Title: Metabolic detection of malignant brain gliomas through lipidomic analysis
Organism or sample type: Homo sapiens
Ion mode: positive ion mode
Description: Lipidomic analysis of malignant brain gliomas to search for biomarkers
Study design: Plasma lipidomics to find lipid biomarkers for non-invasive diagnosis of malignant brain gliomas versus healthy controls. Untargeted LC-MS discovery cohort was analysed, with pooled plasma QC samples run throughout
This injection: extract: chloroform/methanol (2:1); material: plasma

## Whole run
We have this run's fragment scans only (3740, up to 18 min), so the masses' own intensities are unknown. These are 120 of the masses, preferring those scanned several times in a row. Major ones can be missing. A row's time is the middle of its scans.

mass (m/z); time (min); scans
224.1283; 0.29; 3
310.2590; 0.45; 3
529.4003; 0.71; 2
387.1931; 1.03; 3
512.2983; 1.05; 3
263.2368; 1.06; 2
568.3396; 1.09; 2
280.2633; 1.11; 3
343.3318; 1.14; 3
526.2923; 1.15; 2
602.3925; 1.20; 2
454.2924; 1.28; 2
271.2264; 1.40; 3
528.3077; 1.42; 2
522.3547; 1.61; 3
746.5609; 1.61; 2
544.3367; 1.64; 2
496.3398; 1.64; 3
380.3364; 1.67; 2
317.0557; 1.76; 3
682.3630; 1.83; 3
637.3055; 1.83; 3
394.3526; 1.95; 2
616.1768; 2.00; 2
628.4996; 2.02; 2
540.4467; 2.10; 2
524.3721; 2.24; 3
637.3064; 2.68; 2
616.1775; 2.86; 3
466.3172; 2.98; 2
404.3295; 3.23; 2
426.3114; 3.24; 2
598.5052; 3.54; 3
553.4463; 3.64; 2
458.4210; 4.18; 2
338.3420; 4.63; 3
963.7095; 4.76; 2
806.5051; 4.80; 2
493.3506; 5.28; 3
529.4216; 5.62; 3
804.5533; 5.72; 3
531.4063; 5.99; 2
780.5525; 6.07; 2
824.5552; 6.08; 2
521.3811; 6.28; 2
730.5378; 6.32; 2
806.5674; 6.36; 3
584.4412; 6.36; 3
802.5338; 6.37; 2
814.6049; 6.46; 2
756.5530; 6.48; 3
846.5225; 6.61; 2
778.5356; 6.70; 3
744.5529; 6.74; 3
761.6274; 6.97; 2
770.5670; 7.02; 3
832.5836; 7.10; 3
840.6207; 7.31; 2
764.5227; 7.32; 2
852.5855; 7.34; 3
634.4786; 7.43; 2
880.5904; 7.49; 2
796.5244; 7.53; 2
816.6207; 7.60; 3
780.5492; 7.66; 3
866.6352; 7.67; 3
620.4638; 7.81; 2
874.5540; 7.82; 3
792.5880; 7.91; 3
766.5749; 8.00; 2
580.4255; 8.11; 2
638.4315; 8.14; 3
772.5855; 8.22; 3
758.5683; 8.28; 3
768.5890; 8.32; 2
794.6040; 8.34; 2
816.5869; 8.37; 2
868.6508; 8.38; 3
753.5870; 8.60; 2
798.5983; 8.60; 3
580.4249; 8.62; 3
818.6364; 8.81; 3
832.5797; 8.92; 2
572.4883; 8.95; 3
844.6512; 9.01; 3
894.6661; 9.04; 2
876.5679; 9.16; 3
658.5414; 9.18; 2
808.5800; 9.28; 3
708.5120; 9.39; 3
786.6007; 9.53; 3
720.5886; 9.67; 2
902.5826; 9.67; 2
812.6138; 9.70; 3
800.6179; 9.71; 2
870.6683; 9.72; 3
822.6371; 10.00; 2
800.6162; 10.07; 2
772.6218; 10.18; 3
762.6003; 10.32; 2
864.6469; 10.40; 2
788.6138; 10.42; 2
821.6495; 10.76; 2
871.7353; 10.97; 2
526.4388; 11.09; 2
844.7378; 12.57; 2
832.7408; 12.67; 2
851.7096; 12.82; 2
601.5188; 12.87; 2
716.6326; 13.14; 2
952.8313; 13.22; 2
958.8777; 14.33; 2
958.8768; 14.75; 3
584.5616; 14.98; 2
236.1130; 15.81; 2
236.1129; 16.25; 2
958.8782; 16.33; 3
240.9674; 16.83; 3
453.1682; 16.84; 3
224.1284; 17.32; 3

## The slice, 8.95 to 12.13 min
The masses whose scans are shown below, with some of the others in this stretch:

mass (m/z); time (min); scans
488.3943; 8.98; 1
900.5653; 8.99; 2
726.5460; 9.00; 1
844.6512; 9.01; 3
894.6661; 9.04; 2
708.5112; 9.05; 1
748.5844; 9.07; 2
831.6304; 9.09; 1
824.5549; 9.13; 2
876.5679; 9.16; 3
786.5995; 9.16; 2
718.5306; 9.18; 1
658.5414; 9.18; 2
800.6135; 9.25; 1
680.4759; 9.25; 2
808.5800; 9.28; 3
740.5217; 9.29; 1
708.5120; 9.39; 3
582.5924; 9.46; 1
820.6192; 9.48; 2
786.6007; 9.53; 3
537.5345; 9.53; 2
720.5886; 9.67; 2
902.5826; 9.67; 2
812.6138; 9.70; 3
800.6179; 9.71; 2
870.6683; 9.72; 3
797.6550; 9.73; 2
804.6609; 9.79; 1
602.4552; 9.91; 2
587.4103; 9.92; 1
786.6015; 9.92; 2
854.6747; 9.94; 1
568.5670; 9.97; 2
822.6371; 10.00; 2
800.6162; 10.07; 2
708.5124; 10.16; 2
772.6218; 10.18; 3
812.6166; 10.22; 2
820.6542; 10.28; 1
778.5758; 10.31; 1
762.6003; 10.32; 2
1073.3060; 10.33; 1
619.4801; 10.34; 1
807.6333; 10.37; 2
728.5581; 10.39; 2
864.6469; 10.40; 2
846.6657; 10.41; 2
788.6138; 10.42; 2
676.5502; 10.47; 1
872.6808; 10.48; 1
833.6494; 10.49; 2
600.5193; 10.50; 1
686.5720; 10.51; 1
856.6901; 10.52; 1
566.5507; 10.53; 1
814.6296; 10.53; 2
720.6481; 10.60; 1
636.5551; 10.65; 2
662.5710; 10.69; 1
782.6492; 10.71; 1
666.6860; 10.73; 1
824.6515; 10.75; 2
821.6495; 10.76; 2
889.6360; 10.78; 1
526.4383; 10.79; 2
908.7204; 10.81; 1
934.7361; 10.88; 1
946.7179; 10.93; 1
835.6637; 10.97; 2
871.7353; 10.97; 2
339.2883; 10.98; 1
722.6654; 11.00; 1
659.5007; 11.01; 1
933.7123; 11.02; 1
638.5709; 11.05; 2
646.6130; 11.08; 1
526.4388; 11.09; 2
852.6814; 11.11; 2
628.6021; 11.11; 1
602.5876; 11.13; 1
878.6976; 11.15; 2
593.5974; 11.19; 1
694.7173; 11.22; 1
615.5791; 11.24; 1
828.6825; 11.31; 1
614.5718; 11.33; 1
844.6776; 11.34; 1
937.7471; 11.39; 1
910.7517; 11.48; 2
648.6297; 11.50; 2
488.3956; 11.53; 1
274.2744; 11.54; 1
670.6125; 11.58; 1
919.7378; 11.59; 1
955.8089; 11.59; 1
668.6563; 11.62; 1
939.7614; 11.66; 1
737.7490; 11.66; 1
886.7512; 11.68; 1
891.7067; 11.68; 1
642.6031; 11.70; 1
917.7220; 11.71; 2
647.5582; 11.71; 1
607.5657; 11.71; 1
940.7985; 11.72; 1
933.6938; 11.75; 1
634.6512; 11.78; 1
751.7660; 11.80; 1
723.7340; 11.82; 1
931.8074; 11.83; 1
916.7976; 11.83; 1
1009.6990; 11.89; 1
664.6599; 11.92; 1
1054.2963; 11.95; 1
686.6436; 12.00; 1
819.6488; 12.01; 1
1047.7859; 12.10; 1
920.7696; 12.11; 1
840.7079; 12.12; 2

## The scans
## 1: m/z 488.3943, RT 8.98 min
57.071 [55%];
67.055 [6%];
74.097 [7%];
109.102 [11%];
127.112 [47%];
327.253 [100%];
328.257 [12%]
Ion formula probably C27H54NO6+.
Annotated peaks:
- 57.071 = C4H9+
- 67.055 = C5H7+
- 109.102 = C8H13+
- 127.112 = C8H15O+
- 327.253 = C19H35O4+ (loss of C8H19NO2)

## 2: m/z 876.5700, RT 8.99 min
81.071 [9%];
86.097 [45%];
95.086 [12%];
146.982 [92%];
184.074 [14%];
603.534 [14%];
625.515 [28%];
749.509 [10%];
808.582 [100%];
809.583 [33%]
Low-mass fragments fit 95.086 C7H11+, 86.097 C5H12N+, 81.071 C6H9+. No confident formula. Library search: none.

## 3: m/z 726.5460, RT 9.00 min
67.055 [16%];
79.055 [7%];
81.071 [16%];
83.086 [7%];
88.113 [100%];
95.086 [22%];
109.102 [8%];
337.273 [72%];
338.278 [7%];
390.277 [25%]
Tentatively the lipid PE O-36:4 (C41H76NO7P, [M+H]+).
Annotated peaks:
- 67.055 = C5H7+
- 79.055 = C6H7+
- 81.071 = C6H9+
- 83.086 = C6H11+
- 88.113 = C5H14N+
- 95.086 = C7H11+
- 109.102 = C8H13+
- 390.277 = C20H41NO4P+

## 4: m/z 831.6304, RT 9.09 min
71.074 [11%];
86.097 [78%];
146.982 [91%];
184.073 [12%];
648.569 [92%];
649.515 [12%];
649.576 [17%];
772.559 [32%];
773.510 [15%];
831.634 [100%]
Ion formula C47H89N2NaO6P+; adduct and structure open. Likely class: Sphingolipids.
Annotated peaks:
- 86.097 = C5H12N+
- 146.982 = C2H5NaO4P+
- 831.634 = C47H89N2NaO6P+ (precursor)

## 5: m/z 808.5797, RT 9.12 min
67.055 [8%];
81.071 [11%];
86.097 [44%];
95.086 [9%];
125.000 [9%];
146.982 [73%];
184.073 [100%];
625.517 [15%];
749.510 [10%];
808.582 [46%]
Ion formula probably C44H84NNaO8P+.
Annotated peaks:
- 67.055 = C5H7+
- 81.071 = C6H9+
- 86.097 = C5H12N+
- 95.086 = C7H11+
- 146.982 = C2H5NaO4P+
- 749.510 = C41H75NaO8P+ (loss of C3H9N)
- 808.582 = C44H84NNaO8P+ (precursor)

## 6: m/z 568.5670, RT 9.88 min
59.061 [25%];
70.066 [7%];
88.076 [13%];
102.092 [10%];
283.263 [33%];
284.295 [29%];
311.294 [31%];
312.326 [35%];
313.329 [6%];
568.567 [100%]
Ion formula C36H74NO3+; adduct and structure open. Likely class: Fatty Acyls.
Annotated peaks:
- 283.263 = C18H35O2+
- 284.295 = C18H38NO+
- 311.294 = C20H39O2+
- 312.326 = C20H42NO+
- 568.567 = C36H74NO3+ (precursor)

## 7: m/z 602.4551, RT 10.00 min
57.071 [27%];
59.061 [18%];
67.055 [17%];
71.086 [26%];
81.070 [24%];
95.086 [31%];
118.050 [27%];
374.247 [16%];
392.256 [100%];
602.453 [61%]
Precursor ion composition C33H65NO6P+; no structure assigned.
Annotated peaks:
- 57.071 = C4H9+
- 67.055 = C5H7+
- 71.086 = C5H11+
- 81.070 = C6H9+
- 95.086 = C7H11+
- 118.050 = C4H8NO3+
- 374.247 = C19H37NO4P+
- 392.256 = C19H39NO5P+
- 602.453 = C33H65NO6P+ (precursor)

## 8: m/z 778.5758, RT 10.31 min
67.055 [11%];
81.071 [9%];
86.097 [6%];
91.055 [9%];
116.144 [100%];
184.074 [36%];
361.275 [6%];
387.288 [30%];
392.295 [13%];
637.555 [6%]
Ion formula C45H81NO7P+; adduct and structure open. Likely class: Glycerophospholipids.
Annotated peaks:
- 67.055 = C5H7+
- 81.071 = C6H9+
- 86.097 = C5H12N+
- 91.055 = C7H7+
- 116.144 = C7H18N+
- 184.074 = C5H15NO4P+
- 361.275 = C23H37O3+

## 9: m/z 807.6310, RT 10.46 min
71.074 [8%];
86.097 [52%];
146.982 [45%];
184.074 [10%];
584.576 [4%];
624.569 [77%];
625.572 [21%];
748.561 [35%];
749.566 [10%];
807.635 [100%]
Ion formula C45H89N2NaO6P+; adduct and structure open.
Annotated peaks:
- 86.097 = C5H12N+
- 748.561 = C42H80NNaO6P+ (loss of C3H9N)
- 807.635 = C45H89N2NaO6P+ (precursor)

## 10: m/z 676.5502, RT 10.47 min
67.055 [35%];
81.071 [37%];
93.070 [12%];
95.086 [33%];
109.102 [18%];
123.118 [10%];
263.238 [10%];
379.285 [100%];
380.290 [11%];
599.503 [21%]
Ion formula probably C41H74NO6+.
Annotated peaks:
- 67.055 = C5H7+
- 81.071 = C6H9+
- 93.070 = C7H9+
- 95.086 = C7H11+
- 109.102 = C8H13+
- 123.118 = C9H15+
- 263.238 = C18H31O+
- 379.285 = C23H39O4+
- 599.503 = C39H67O4+ (loss of C2H7NO2)

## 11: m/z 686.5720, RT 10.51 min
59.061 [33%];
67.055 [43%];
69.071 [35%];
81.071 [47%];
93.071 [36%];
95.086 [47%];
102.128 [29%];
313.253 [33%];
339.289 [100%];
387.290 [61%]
Ion formula C43H76NO5+; adduct and structure open. Likely class: Glycerolipids.
Annotated peaks:
- 67.055 = C5H7+
- 69.071 = C5H9+
- 81.071 = C6H9+
- 93.071 = C7H9+
- 95.086 = C7H11+
- 313.253 = C22H33O+
- 339.289 = C21H39O3+
- 387.290 = C25H39O3+

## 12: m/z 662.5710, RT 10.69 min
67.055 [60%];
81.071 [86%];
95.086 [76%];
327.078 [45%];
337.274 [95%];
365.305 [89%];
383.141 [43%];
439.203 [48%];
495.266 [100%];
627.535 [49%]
[M+NH4]+ of DG 18:2_20:2, C41H72O5 (rule-based lipid annotation). Double-bond positions are not determined.
Annotated peaks:
- 67.055 = C5H7+
- 81.071 = C6H9+
- 95.086 = C7H11+
- 337.274 = C21H37O3+
- 365.305 = C23H41O3+
- 627.535 = C41H71O4+ (loss of H2O + NH3)

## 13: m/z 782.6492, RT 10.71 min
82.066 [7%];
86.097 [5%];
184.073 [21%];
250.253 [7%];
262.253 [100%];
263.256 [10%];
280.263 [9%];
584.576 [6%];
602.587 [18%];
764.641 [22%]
Ion C46H88NO8+, likely [M+H]+ of C46H87NO8; structure open. Likely class: Sphingolipids.
Annotated peaks:
- 82.066 = C5H8N+
- 86.097 = C5H12N+
- 250.253 = C17H32N+
- 262.253 = C18H32N+
- 280.263 = C18H34NO+
- 602.587 = C40H76NO2+ (loss of C6H12O6)
- 764.641 = C46H86NO7+ (loss of H2O)

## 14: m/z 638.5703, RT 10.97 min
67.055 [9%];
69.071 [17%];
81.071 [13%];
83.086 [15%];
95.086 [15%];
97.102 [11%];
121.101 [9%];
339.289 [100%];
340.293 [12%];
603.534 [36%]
Lipid: DG 18:1_18:1 (C39H72O5, [M+NH4]+).
Annotated peaks:
- 67.055 = C5H7+
- 69.071 = C5H9+
- 81.071 = C6H9+
- 83.086 = C6H11+
- 95.086 = C7H11+
- 97.102 = C7H13+
- 121.101 = C9H13+
- 339.289 = C21H39O3+
- 603.534 = C39H71O4+ (loss of H2O + NH3)

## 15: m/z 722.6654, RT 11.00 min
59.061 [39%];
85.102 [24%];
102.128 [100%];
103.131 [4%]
Low-mass fragments fit 102.128 C6H16N+, 85.102 C6H13+, 59.061 C2H7N2+. No confident formula. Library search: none.

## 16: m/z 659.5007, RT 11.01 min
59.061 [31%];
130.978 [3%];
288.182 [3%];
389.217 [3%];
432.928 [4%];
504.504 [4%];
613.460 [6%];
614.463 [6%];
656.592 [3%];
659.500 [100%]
Comes out with scan 14, and together they fit one molecule, C39H72O5, as [M+NH4]+ there and [M+K]+ here. So this ion is probably C39H72KO5+.

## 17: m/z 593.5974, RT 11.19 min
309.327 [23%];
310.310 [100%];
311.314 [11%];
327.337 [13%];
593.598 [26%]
[M+H]+ of C38H76N2O2; probably CCCCCCCCCCCCCCCCCC(=O)NCCNC(=O)CCCCCCCCCCCCCCCCC or a near isomer. Likely class: Fatty Acyls.
Annotated peaks:
- 309.327 = C20H41N2+
- 310.310 = C20H40NO+
- 327.337 = C20H43N2O+
- 593.598 = C38H77N2O2+ (precursor)

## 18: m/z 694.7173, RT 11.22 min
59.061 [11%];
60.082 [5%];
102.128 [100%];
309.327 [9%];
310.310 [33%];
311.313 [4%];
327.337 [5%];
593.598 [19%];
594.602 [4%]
Low-mass fragments fit 102.128 C6H16N+, 59.061 C2H7N2+. No confident formula. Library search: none.

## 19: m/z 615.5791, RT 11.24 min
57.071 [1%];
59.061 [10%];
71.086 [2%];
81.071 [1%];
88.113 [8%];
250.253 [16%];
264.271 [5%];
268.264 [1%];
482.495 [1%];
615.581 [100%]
Comes out with scan 17, and together they fit one molecule, C38H76N2O2, as [M+H]+ there and [M+Na]+ here. Tentatively CCCCCCCCCCCCCCCCCC(=O)NCCNC(=O)CCCCCCCCCCCCCCCCC or a related isomer (C38H76N2O2, [M+Na]+). Likely class: Fatty Acyls. Another ion of the same compound would help confirm this.
Annotated peaks:
- 57.071 = C4H9+
- 59.061 = C2H7N2+
- 71.086 = C5H11+
- 81.071 = C6H9+
- 88.113 = C5H14N+
- 250.253 = C17H32N+
- 264.271 = C18H34N+
- 268.264 = C17H34NO+
- 482.495 = C31H64NO2+ (loss of C7H12NNa)
- 615.581 = C38H76N2NaO2+ (precursor)

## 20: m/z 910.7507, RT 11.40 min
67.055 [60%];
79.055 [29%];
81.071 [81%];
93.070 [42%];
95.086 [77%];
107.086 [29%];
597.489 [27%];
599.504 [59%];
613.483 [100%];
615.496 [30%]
Ion C57H100NO7+, likely [M+NH4]+ of C57H96O7; structure open. Likely class: Glycerolipids.
Annotated peaks:
- 67.055 = C5H7+
- 79.055 = C6H7+
- 81.071 = C6H9+
- 93.070 = C7H9+
- 95.086 = C7H11+
- 107.086 = C8H11+
- 597.489 = C39H65O4+
- 599.504 = C39H67O4+
- 613.483 = C39H65O5+

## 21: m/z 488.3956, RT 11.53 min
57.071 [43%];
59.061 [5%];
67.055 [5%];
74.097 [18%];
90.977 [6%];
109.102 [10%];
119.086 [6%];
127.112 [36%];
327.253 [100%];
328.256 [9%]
Ion formula probably C27H54NO6+.
Annotated peaks:
- 57.071 = C4H9+
- 67.055 = C5H7+
- 109.102 = C8H13+
- 119.086 = C9H11+
- 127.112 = C8H15O+
- 327.253 = C19H35O4+ (loss of C8H19NO2)

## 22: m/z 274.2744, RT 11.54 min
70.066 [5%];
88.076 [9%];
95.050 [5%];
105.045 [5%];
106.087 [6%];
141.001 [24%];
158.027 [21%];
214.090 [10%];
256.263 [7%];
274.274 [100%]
Ion formula C16H36NO2+; adduct and structure open.

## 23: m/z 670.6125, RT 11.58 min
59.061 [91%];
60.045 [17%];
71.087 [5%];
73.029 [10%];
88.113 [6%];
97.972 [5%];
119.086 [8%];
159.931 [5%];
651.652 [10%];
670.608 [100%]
Low-mass fragments fit 119.086 C9H11+, 88.113 C5H14N+, 73.029 C3H5O2+, 71.087 C5H11+, 60.045 C2H6NO+, 59.061 C2H7N2+. No confident formula. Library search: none.

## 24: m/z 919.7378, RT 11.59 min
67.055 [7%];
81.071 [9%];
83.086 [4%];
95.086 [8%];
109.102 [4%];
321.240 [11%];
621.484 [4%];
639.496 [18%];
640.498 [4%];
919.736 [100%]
Ion formula probably C57H100NaO7+.
Annotated peaks:
- 67.055 = C5H7+
- 81.071 = C6H9+
- 83.086 = C6H11+
- 95.086 = C7H11+
- 109.102 = C8H13+
- 321.240 = C18H34NaO3+
- 621.484 = C39H66NaO4+
- 639.496 = C39H68NaO5+
- 919.736 = C57H100NaO7+ (precursor)

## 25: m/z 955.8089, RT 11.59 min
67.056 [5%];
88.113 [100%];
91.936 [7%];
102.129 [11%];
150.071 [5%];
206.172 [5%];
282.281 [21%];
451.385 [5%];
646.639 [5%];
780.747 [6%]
Ion formula probably C59H107N2O7+. Another ion of the same compound would help confirm this.
Annotated peaks:
- 67.056 = C5H7+
- 88.113 = C5H14N+
- 102.129 = C6H16N+
- 282.281 = C18H36NO+
- 780.747 = C49H98NO5+ (loss of C10H9NO2)

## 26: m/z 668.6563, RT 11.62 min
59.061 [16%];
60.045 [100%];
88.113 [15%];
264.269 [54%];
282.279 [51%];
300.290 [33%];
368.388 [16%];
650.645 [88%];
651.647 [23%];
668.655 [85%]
Likely the lipid Cer 42:0;O3 (C42H85NO4, [M+H]+).
Annotated peaks:
- 60.045 = C2H6NO+
- 88.113 = C5H14N+
- 264.269 = C18H34N+
- 282.279 = C18H36NO+
- 300.290 = C18H38NO2+
- 368.388 = C24H50NO+
- 650.645 = C42H84NO3+ (loss of H2O)
- 668.655 = C42H86NO4+ (precursor)

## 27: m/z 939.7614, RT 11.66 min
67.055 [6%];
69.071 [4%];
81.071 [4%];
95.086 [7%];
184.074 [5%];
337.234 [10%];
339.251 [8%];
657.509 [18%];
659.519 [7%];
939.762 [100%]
Ion formula probably C57H104NaO8+.
Annotated peaks:
- 67.055 = C5H7+
- 69.071 = C5H9+
- 81.071 = C6H9+
- 95.086 = C7H11+
- 337.234 = C18H34NaO4+
- 339.251 = C18H36NaO4+
- 939.762 = C57H104NaO8+ (precursor)

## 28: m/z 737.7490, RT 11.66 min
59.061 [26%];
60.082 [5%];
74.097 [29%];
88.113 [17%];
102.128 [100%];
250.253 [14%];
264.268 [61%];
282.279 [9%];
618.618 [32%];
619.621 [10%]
Low-mass fragments fit 102.128 C6H16N+, 88.113 C5H14N+, 74.097 C4H12N+, 60.082 C3H10N+, 59.061 C2H7N2+. Candidate ion formulas, none certain: C47H97N2O3+ 0.33. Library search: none.

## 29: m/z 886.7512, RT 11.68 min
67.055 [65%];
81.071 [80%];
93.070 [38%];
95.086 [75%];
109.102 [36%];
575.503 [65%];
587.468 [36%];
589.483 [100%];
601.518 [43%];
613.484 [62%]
Ion formula probably C55H100NO7+.
Annotated peaks:
- 67.055 = C5H7+
- 81.071 = C6H9+
- 93.070 = C7H9+
- 95.086 = C7H11+
- 109.102 = C8H13+
- 575.503 = C37H67O4+
- 587.468 = C37H63O5+
- 589.483 = C37H65O5+
- 601.518 = C39H69O4+
- 613.484 = C39H65O5+

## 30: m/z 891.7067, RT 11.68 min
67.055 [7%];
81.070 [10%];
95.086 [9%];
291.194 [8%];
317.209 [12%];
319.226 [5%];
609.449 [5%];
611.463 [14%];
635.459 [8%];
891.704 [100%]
Ion formula probably C55H96NaO7+.
Annotated peaks:
- 67.055 = C5H7+
- 81.070 = C6H9+
- 95.086 = C7H11+
- 291.194 = C16H28NaO3+
- 317.209 = C18H30NaO3+
- 319.226 = C18H32NaO3+
- 609.449 = C37H62NaO5+
- 611.463 = C37H64NaO5+
- 891.704 = C55H96NaO7+ (precursor)

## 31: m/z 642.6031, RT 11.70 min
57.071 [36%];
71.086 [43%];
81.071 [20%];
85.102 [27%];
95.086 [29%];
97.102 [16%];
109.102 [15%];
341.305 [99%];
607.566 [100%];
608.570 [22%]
Fragments are those of a diacylglycerol. Mass fits DG 18:0_18:0, C39H76O5, as [M+NH4]+.
Annotated peaks:
- 57.071 = C4H9+
- 71.086 = C5H11+
- 81.071 = C6H9+
- 85.102 = C6H13+
- 95.086 = C7H11+
- 97.102 = C7H13+
- 109.102 = C8H13+
- 341.305 = C21H41O3+
- 607.566 = C39H75O4+ (loss of H2O + NH3)

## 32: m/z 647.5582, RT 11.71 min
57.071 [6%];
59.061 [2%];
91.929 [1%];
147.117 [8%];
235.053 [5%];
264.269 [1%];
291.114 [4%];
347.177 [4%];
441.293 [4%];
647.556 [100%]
Comes out with scan 31, and the two masses fit one molecule, C39H76O5, as [M+NH4]+ there and [M+Na]+ here. The ion is then C39H76NaO5+.

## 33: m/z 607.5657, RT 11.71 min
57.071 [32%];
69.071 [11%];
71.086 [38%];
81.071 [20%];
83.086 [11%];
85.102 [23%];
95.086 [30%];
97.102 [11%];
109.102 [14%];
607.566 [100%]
Comes out with scan 31, and the two masses fit one molecule, C39H76O5, as [M+NH4]+ there and [M+H-H2O]+ here. That would make the ion C39H75O4+.
Annotated peaks:
- 57.071 = C4H9+
- 69.071 = C5H9+
- 71.086 = C5H11+
- 81.071 = C6H9+
- 83.086 = C6H11+
- 85.102 = C6H13+
- 95.086 = C7H11+
- 97.102 = C7H13+
- 109.102 = C8H13+
- 607.566 = C39H75O4+ (precursor)

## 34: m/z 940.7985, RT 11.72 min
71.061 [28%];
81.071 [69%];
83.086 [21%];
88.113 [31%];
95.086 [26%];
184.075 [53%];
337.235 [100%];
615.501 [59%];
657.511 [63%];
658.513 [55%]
Low-mass fragments fit 95.086 C7H11+, 88.113 C5H14N+, 83.086 C6H11+, 81.071 C6H9+, 71.061 C3H7N2+. No confident formula. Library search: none.

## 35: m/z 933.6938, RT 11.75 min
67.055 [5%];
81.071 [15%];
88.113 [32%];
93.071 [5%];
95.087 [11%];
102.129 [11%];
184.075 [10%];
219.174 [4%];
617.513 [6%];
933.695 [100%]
Low-mass fragments fit 102.129 C6H16N+, 95.087 C7H11+, 93.071 C7H9+, 88.113 C5H14N+, 81.071 C6H9+, 67.055 C5H7+. No confident formula. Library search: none.

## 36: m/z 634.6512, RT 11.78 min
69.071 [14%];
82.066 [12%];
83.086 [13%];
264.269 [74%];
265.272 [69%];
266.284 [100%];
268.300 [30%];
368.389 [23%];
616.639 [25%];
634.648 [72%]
Ion C42H84NO2+, likely [M+H]+ of C42H83NO2; structure open.
Annotated peaks:
- 69.071 = C5H9+
- 82.066 = C5H8N+
- 83.086 = C6H11+
- 264.269 = C18H34N+
- 266.284 = C18H36N+
- 268.300 = C18H38N+
- 368.389 = C24H50NO+
- 616.639 = C42H82NO+ (loss of H2O)
- 634.648 = C42H84NO2+ (precursor)
Chance of each structure for C42H83NO2 [M+H]+:
- 15% N-[(2S,3R)-3-hydroxyoctadecan-2-yl]tetracos-15-enamide, CCCCCCCCC=CCCCCCCCCCCCCCC(=O)NC(C)C(O)CCCCCCCCCCCCCCC
- 7% CCCCCCCCC=CCCCCCCCCCCCCCC(=O)NCCCCCCCCCCCCCCCCCCO (in silico)
- 78% something else

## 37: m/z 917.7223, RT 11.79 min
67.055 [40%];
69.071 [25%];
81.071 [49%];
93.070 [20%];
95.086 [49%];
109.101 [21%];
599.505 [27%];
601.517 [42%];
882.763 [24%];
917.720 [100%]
Ion formula probably C57H98NaO7+.
Annotated peaks:
- 67.055 = C5H7+
- 69.071 = C5H9+
- 81.071 = C6H9+
- 93.070 = C7H9+
- 95.086 = C7H11+
- 109.101 = C8H13+
- 601.517 = C37H70NaO4+
- 917.720 = C57H98NaO7+ (precursor)

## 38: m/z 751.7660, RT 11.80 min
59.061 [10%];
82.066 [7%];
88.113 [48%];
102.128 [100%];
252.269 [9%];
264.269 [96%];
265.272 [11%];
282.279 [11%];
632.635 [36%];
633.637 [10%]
Ion C48H99N2O3+, likely [M+NH4]+ of C48H95NO3; structure open. This scan alone may not settle the call.
Annotated peaks:
- 59.061 = C2H7N2+
- 82.066 = C5H8N+
- 88.113 = C5H14N+
- 102.128 = C6H16N+
- 252.269 = C17H34N+
- 264.269 = C18H34N+
- 282.279 = C18H36NO+

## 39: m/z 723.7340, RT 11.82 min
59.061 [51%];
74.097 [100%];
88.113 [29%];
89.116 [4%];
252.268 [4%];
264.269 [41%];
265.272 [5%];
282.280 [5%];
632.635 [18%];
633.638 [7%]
Likely the lipid Cer 46:1;O2 (C46H91NO3, [M+NH4]+).
Annotated peaks:
- 59.061 = C2H7N2+
- 74.097 = C4H12N+
- 88.113 = C5H14N+
- 252.268 = C17H34N+
- 264.269 = C18H34N+
- 282.280 = C18H36NO+

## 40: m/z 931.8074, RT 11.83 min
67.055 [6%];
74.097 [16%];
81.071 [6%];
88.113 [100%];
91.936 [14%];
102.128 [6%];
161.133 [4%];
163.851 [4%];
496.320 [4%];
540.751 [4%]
Ion formula probably C57H107N2O7+. Another ion of the same compound would help confirm this.
Annotated peaks:
- 67.055 = C5H7+
- 74.097 = C4H12N+
- 81.071 = C6H9+
- 88.113 = C5H14N+
- 102.128 = C6H16N+
- 161.133 = C12H17+

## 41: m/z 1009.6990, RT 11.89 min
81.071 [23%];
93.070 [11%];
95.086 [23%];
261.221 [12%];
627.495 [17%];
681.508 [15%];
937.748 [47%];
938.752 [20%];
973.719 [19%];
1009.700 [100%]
Low-mass fragments fit 95.086 C7H11+, 93.070 C7H9+, 81.071 C6H9+. No confident formula. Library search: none.

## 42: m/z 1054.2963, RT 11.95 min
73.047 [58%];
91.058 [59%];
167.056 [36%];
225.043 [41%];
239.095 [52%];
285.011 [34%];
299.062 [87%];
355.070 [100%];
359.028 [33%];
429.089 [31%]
Reads as siloxane background ion.

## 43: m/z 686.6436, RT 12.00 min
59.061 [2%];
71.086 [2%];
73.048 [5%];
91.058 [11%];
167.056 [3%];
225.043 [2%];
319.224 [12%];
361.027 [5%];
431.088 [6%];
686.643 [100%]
Ion formula C43H85NNaO3+; adduct and structure open. Another ion of the same compound would help confirm this.

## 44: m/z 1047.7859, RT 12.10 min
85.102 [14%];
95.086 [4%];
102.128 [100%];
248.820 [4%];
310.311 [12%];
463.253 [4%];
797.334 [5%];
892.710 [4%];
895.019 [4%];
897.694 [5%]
Low-mass fragments fit 102.128 C6H16N+, 85.102 C6H13+. No confident formula. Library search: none.

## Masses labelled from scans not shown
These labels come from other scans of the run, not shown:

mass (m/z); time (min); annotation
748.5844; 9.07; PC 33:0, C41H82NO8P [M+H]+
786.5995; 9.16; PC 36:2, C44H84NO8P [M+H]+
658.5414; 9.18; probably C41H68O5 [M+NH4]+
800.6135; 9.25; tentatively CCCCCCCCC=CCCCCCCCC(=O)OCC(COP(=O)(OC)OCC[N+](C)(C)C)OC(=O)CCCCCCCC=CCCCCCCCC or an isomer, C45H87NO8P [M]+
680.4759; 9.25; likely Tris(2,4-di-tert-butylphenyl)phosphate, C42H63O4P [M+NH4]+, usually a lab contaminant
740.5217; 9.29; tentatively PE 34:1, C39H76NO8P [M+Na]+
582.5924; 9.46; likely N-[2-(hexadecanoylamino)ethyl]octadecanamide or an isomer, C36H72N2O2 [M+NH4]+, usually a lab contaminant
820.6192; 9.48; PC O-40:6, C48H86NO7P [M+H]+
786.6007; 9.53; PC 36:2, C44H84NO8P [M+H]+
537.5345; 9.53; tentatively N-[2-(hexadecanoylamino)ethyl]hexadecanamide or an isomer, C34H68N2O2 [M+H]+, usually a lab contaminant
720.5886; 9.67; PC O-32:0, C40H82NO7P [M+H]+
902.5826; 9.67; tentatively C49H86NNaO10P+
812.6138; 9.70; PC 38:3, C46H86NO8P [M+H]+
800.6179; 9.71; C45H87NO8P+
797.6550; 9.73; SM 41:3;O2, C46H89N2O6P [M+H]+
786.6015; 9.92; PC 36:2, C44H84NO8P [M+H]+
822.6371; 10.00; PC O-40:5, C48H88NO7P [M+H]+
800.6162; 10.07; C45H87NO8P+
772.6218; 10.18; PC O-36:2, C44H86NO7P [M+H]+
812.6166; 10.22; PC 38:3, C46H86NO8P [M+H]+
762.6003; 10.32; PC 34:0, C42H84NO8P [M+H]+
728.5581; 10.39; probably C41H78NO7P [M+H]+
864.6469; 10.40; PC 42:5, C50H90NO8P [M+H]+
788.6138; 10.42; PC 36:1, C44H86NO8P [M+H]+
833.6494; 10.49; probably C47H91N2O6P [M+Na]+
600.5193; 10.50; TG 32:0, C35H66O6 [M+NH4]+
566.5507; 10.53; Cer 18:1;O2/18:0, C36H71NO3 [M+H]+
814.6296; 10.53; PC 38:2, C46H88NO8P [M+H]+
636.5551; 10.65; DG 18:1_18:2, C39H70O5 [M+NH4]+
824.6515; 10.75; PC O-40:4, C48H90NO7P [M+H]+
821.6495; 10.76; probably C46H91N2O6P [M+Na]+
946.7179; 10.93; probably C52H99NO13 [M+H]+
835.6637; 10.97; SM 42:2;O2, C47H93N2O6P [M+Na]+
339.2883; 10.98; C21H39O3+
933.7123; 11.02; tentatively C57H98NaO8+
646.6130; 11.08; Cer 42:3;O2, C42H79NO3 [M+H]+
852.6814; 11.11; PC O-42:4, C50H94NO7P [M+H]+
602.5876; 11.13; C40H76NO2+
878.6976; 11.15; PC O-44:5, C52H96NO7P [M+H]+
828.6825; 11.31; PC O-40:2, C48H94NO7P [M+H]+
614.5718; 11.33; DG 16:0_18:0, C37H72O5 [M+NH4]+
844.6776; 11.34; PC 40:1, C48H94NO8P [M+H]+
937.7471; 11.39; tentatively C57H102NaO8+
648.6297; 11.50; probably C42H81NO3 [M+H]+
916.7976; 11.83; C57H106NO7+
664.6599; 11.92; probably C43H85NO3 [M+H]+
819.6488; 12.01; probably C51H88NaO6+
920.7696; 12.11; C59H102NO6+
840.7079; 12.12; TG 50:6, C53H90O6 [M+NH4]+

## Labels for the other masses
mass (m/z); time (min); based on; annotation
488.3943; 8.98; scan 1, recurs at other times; tentatively C27H54NO6+ (perhaps background, or a peak's tail)
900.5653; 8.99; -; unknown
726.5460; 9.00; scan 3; tentatively PE O-36:4, C41H76NO7P [M+H]+
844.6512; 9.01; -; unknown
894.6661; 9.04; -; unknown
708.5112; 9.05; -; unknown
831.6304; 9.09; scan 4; C47H89N2NaO6P+
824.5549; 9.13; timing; probably [M+K]+ of the molecule that gives 786.5995 (PC 36:2)
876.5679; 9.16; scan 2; unknown
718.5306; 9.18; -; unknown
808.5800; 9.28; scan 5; tentatively C44H84NNaO8P+
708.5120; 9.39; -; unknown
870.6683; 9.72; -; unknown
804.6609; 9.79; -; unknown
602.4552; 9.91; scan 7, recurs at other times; C33H65NO6P+ (perhaps background, or a peak's tail)
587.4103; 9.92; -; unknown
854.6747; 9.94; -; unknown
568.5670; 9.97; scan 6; C36H74NO3+
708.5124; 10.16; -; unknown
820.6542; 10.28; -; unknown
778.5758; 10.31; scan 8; C45H81NO7P+
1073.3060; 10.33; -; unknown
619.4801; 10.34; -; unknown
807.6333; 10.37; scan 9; C45H89N2NaO6P+
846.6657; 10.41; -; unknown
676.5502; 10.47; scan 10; tentatively C41H74NO6+
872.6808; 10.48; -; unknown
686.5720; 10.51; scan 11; C43H76NO5+
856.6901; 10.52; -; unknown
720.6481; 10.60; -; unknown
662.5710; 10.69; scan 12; DG 18:2_20:2, C41H72O5 [M+NH4]+
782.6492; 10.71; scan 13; probably C46H87NO8 [M+H]+
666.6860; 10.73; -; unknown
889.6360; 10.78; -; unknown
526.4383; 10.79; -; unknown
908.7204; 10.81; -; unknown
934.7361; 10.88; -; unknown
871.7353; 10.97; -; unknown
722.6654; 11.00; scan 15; unknown
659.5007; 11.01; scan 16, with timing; probably [M+K]+ of the molecule that gives 638.5709 (DG 18:1_18:1)
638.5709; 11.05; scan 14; DG 18:1_18:1, C39H72O5 [M+NH4]+
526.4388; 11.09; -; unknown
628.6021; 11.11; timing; probably [M+H-H2O]+ of the molecule that gives 646.6130 (Cer 42:3;O2)
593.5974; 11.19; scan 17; likely CCCCCCCCCCCCCCCCCC(=O)NCCNC(=O)CCCCCCCCCCCCCCCCC or an isomer, C38H76N2O2 [M+H]+, usually a lab contaminant
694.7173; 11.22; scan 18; unknown
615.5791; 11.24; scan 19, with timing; probably [M+Na]+ of the molecule that gives 593.5974 (C38H76N2O2), usually a lab contaminant
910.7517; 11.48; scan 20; probably C57H96O7 [M+NH4]+
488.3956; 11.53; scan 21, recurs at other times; tentatively C27H54NO6+ (perhaps background, or a peak's tail)
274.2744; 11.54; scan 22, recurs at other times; probably C16H36NO2+ (perhaps background, or a peak's tail)
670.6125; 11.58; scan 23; unknown
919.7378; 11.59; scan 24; tentatively C57H100NaO7+
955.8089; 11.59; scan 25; tentatively C59H107N2O7+
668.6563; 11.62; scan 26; likely Cer 42:0;O3, C42H85NO4 [M+H]+
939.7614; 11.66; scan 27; tentatively C57H104NaO8+
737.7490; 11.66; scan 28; unknown
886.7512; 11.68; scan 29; tentatively C55H100NO7+
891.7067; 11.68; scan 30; tentatively C55H96NaO7+
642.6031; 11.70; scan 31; DG 18:0_18:0, C39H76O5 [M+NH4]+
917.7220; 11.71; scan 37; tentatively C57H98NaO7+
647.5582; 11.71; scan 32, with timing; probably [M+Na]+ of the molecule that gives 642.6031 (DG 18:0_18:0)
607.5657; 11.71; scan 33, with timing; probably [M+H-H2O]+ of the molecule that gives 642.6031 (DG 18:0_18:0)
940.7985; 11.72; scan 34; unknown
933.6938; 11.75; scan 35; unknown
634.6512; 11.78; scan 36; probably C42H83NO2 [M+H]+
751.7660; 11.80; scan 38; probably C48H95NO3 [M+NH4]+
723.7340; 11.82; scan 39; likely Cer 46:1;O2, C46H91NO3 [M+NH4]+
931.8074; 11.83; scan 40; tentatively C57H107N2O7+
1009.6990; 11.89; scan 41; unknown
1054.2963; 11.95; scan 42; probably a siloxane background ion
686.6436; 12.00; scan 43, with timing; probably [M+Na]+ of the molecule that gives 664.6599 (C43H85NO3)
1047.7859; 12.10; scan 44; unknown

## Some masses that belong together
- At 9.16 min, 2 masses probably come from one molecule, PC 36:2 (C44H84NO8P): 786.5995 [M+H]+ and 824.5549 [M+K]+.
- At 11.05 min, 2 masses probably come from one molecule, DG 18:1_18:1 (C39H72O5): 638.5709 [M+NH4]+ and 659.5007 [M+K]+.
- At 11.08 min, 2 masses probably come from one molecule, Cer 42:3;O2 (C42H79NO3): 646.6130 [M+H]+ and 628.6021 [M+H-H2O]+.
- At 11.19 min, 2 masses probably come from one molecule, likely CCCCCCCCCCCCCCCCCC(=O)NCCNC(=O)CCCCCCCCCCCCCCCCC or an isomer (C38H76N2O2), usually a lab contaminant: 593.5974 [M+H]+ and 615.5791 [M+Na]+.
- At 11.70 min, 3 masses probably come from one molecule, DG 18:0_18:0 (C39H76O5): 642.6031 [M+NH4]+, 647.5582 [M+Na]+ and 607.5657 [M+H-H2O]+.
- At 11.92 min, 2 masses probably come from one molecule, C43H85NO3: 664.6599 [M+H]+ and 686.6436 [M+Na]+.